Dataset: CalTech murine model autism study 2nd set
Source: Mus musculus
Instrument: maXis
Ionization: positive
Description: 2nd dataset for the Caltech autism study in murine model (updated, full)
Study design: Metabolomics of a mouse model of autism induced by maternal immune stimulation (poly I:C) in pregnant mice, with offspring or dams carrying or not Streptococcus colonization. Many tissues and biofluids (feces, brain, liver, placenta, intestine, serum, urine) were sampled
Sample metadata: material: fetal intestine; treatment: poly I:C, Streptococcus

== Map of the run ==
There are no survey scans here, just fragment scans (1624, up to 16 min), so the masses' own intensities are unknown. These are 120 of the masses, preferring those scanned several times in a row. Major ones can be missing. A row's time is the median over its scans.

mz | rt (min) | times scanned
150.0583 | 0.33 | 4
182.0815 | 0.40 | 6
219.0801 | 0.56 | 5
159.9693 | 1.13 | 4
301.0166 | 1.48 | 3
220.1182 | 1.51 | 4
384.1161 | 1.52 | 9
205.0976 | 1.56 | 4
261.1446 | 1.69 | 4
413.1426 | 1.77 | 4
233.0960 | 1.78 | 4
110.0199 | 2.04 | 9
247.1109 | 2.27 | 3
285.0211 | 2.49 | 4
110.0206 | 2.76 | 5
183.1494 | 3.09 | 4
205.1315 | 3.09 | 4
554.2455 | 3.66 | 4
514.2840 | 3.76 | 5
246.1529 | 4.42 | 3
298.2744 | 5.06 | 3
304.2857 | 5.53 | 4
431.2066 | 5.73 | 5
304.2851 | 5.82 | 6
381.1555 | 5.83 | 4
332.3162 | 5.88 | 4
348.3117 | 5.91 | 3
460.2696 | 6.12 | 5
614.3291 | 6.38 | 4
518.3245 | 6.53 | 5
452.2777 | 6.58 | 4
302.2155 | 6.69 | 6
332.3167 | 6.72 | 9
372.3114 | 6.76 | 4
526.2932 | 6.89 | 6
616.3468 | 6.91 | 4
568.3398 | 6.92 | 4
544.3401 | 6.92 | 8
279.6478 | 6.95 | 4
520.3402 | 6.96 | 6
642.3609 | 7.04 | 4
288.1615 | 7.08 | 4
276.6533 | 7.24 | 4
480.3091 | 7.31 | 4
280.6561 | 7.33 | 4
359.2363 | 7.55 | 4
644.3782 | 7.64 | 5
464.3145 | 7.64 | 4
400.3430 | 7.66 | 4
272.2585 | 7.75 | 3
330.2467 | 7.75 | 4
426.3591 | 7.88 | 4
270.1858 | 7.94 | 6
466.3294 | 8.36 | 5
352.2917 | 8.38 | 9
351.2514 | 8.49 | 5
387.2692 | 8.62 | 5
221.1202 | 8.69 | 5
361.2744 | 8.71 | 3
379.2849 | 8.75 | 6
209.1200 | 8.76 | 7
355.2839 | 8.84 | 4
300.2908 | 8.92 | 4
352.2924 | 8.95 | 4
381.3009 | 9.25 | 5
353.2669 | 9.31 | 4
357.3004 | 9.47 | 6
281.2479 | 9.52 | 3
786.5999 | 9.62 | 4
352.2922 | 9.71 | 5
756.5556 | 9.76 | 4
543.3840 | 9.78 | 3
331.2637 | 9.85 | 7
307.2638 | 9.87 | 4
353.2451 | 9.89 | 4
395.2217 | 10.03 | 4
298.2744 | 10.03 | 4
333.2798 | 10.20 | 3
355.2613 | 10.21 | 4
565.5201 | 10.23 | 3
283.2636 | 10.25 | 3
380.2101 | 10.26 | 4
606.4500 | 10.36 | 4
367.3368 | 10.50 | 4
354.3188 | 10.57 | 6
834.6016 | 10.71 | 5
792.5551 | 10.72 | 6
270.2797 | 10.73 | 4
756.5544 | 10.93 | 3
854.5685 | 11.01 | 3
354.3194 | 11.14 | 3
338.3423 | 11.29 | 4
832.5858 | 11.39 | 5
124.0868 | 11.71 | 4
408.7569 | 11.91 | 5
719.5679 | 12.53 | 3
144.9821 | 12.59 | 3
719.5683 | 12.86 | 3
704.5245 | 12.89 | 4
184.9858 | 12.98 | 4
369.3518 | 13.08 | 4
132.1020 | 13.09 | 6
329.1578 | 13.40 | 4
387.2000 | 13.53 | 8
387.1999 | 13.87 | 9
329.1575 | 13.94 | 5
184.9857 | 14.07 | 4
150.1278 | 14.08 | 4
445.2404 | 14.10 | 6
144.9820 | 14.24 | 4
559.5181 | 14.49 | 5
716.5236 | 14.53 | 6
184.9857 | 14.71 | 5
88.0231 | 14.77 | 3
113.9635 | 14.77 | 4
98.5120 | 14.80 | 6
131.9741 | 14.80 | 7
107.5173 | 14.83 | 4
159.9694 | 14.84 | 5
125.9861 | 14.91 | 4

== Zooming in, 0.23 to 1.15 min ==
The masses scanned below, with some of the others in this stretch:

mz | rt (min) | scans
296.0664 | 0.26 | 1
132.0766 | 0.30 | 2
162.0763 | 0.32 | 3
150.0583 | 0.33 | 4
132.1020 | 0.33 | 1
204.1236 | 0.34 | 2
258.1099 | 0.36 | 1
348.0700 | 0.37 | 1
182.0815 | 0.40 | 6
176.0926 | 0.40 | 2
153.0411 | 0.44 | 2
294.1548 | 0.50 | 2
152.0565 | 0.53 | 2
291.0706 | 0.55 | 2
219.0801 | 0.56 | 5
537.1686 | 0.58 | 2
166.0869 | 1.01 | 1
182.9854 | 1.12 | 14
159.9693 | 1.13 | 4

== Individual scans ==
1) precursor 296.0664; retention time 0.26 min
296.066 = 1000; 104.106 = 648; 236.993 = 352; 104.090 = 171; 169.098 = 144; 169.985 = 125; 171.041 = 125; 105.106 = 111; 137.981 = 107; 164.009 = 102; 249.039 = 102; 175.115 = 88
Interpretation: Best ion formula, uncertain: C8H20KNO6P+. This scan alone may not settle the call.

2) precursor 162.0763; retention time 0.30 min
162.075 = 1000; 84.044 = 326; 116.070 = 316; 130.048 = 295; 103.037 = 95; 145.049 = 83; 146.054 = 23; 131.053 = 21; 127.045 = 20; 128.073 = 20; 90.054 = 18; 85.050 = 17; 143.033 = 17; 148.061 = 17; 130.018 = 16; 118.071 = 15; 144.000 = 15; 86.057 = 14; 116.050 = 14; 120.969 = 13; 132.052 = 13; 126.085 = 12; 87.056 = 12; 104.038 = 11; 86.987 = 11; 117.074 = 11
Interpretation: Likely Glutamic acid gamma methyl ester, COC(=O)CCC(N)C(=O)O (C6H11NO4, [M+H]+). Likely class: Carboxylic acids and derivatives. This scan alone may not settle the call.
Fragment ions:
84.044 = C4H6NO+ loss of C2H6O3
90.054 = C3H8NO2+ loss of C3H4O2
116.070 = C5H10NO2+ loss of CH2O2
145.049 = C6H9O4+ loss of NH3
148.061 = C5H10NO4+ loss of CH2
162.075 = C6H12NO4+ (precursor)
Structure candidates for C6H11NO4 [M+H]+, most likely first:
Glutamic acid gamma methyl ester, COC(=O)CCC(N)C(=O)O (80%)
other (20%)

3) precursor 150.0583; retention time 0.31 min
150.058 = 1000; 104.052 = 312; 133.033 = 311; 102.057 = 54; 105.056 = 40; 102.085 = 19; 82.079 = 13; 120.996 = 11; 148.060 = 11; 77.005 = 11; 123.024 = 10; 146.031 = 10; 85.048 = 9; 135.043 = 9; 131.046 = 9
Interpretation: Likely Methionine, CSCCC(N)C(=O)O (C5H11NO2S, [M+H]+). Likely class: Carboxylic acids and derivatives. This scan alone may not settle the call.
Fragment ions:
104.052 = C4H10NS+ loss of CH2O2
133.033 = C5H9O2S+ loss of NH3
150.058 = C5H12NO2S+ (precursor)
Structure candidates for C5H11NO2S [M+H]+, most likely first:
Methionine, CSCCC(N)C(=O)O (85%)
other (15%)

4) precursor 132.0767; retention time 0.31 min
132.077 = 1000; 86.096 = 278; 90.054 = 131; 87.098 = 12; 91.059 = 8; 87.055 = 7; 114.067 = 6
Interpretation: Ion formula C4H10N3O2+; adduct and structure open.

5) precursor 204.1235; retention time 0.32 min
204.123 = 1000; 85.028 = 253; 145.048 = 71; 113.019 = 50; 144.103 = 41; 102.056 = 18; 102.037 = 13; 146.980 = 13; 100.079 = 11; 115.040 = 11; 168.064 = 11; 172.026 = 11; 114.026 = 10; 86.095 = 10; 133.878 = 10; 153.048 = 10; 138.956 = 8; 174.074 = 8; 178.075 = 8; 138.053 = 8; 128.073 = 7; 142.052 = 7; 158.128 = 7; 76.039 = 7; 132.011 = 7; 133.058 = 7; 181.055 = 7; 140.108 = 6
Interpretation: Ion formula C9H18NO4+; adduct and structure open. This scan alone may not settle the call.
Fragment ions:
85.028 = C4H5O2+
102.056 = C4H8NO2+
144.103 = C7H14NO2+ loss of C2H4O2
204.123 = C9H18NO4+ (precursor)

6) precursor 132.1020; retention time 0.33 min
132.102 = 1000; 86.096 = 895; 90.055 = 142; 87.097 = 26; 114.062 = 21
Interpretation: [M+H]+ of C6H13NO2; a weak lead is Leucine, CC(C)CC(N)C(=O)O or something close to it. Likely class: Carboxylic acids and derivatives.
Fragment ions:
86.096 = C5H12N+ loss of CH2O2
90.055 = C3H8NO2+ loss of C3H6
132.102 = C6H14NO2+ (precursor)

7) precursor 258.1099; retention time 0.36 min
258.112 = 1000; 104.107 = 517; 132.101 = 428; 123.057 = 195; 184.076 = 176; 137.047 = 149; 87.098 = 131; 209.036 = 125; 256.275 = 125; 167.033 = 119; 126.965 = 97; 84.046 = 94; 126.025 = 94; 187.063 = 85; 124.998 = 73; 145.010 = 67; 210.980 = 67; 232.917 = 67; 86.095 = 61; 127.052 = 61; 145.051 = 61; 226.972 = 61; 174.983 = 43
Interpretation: Low-mass fragments fit 145.051 C7H5N4+, 104.107 C5H14NO+. Commonly read as 104.107 (choline), though other structures fit. Candidate ion formulas, none certain: C8H21NO6P+ 0.11. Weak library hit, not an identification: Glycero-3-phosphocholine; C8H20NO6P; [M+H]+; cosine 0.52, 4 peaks.

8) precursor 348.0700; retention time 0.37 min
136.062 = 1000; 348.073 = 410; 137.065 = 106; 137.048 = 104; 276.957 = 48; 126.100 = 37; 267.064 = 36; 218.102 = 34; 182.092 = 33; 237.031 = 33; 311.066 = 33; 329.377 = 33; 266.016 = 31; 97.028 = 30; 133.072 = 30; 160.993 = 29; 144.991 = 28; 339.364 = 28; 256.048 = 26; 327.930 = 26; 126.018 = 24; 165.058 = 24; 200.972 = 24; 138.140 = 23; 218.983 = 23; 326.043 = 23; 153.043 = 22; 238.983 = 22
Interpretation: [M+H]+ of C10H14N5O7P; a weak lead is adenosine 5'-monophosphate, Nc1ncnc2c1ncn2C1OC(COP(=O)(O)O)C(O)C1O or something close to it.
Fragment ions:
136.062 = C5H6N5+
348.073 = C10H15N5O7P+ (precursor)
Structure candidates for C10H14N5O7P [M+H]+, most likely first:
adenosine 5'-monophosphate, Nc1ncnc2c1ncn2C1OC(COP(=O)(O)O)C(O)C1O (26%)
2'-Adenylic acid, Nc1ncnc2c1ncn2C1OC(CO)C(O)C1OP(=O)(O)O (11%)
3'-AMP, Nc1ncnc2c1ncn2C1OC(CO)C(OP(=O)(O)O)C1O (4%)
Alpha-adenosine monophosphate, Nc1ncnc2ncn(C3OC(COP(=O)(O)O)C(O)C3O)c12 (4%)
other (55%)

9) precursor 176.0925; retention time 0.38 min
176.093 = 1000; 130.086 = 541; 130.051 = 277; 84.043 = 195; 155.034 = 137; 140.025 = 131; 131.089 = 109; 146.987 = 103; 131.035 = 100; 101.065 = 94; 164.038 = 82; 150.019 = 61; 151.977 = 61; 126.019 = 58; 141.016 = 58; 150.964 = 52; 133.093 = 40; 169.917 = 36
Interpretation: Likely formula C7H13NO4 ([M+H]+, ion C7H14NO4+).

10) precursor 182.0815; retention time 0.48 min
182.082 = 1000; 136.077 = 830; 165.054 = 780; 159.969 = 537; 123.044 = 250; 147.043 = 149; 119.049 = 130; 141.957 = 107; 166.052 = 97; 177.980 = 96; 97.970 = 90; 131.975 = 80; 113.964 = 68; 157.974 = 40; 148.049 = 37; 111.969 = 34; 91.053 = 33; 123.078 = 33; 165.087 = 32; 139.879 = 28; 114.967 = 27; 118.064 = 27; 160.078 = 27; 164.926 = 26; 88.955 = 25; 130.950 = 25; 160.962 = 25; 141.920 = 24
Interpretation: Ion formula C9H12NO3+; adduct and structure open. This scan alone may not settle the call.

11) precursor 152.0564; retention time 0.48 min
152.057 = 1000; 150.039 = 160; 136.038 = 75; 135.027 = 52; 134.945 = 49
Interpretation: Best ion formula, uncertain: C5H6N5O+.

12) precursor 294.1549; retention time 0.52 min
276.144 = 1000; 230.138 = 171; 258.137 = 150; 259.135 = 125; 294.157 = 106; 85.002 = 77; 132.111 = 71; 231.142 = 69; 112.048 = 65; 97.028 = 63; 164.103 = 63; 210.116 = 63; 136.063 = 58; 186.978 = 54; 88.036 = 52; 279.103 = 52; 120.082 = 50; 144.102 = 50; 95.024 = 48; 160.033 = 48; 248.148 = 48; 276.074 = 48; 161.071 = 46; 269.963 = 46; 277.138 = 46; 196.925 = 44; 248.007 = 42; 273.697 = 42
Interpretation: Likely formula C12H23NO7 ([M+H]+, ion C12H24NO7+).
Fragment ions:
97.028 = C5H5O2+
120.082 = C8H10N+
144.102 = C7H14NO2+
230.138 = C11H20NO4+ loss of CH2O2 + H2O
276.144 = C12H22NO6+ loss of H2O
294.157 = C12H24NO7+ (precursor)

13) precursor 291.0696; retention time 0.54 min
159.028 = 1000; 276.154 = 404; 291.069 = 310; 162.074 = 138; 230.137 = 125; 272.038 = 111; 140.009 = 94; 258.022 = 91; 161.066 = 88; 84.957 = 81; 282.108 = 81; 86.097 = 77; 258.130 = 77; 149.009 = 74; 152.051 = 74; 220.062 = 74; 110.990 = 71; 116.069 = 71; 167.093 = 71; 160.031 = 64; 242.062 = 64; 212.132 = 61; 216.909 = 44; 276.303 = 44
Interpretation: Likely Inosine, O=c1nc[nH]c2c1ncn2C1OC(CO)C(O)C1O (C10H12N4O5, [M+Na]+). Likely class: Purine nucleosides. Another ion of the same compound would help confirm this.
Fragment ions:
140.009 = C4H2N3O3+
159.028 = C5H4N4NaO+
167.093 = C7H11N4O+
291.069 = C10H12N4NaO5+ (precursor)

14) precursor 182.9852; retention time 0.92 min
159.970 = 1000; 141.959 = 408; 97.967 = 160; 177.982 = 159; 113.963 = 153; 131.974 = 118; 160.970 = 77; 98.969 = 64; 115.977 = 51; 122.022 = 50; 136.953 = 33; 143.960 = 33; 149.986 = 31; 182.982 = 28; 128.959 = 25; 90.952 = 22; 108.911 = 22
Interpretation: Likely inorganic or metal-containing ion.

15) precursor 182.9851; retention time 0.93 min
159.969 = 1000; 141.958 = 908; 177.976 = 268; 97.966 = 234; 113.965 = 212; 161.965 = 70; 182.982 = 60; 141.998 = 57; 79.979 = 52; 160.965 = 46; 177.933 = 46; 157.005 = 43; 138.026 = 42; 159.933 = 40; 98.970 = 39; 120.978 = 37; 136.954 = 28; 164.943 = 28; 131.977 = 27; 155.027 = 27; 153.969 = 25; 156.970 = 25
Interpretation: Likely inorganic or metal-containing ion.

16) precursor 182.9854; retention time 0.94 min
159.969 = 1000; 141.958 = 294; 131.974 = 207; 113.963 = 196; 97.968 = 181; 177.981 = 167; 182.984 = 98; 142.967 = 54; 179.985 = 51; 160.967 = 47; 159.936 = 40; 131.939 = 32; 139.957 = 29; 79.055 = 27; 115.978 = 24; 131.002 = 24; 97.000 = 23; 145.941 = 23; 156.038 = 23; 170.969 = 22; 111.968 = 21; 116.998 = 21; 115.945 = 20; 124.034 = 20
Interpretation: Likely inorganic or metal-containing ion.

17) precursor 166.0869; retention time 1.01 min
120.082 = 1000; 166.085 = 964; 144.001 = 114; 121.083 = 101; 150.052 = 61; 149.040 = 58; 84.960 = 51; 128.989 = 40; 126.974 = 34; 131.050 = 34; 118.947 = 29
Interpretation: Ion formula C9H12NO2+; adduct and structure open. This scan alone may not settle the call.

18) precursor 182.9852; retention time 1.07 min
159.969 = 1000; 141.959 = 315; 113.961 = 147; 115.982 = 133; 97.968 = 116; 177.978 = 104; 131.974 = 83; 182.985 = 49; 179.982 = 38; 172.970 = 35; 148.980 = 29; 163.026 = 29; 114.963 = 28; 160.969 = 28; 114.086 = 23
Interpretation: Likely inorganic or metal-containing ion.

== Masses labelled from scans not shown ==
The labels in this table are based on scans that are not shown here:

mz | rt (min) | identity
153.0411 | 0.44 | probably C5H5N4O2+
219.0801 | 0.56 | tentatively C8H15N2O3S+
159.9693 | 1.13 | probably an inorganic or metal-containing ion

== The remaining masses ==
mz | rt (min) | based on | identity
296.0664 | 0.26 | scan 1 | tentatively C8H20KNO6P+
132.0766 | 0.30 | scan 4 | probably C4H10N3O2+
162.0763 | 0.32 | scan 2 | likely Glutamic acid gamma methyl ester, C6H11NO4 [M+H]+
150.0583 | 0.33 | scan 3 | likely Methionine, C5H11NO2S [M+H]+
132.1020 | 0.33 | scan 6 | tentatively Leucine or an isomer, C6H13NO2 [M+H]+
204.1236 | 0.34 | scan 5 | probably C9H18NO4+
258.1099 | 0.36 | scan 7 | unknown
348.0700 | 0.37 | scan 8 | tentatively adenosine 5'-monophosphate or an isomer, C10H14N5O7P [M+H]+
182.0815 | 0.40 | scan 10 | probably C9H12NO3+
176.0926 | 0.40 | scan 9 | probably C7H13NO4 [M+H]+
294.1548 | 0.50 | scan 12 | probably C12H23NO7 [M+H]+
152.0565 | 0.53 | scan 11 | tentatively C5H6N5O+
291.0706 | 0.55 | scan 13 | likely Inosine, C10H12N4O5 [M+Na]+
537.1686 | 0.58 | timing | probably [2M+H]+ of the molecule that gives 291.0706 (likely Inosine)
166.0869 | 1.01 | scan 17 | probably C9H12NO2+
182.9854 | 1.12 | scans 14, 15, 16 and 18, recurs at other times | probably an inorganic or metal-containing ion (perhaps background, or a peak's tail)

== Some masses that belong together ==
- At 0.55 min, 2 masses probably come from one molecule, likely Inosine (C10H12N4O5): 291.0706 [M+Na]+ and 537.1686 [2M+H]+.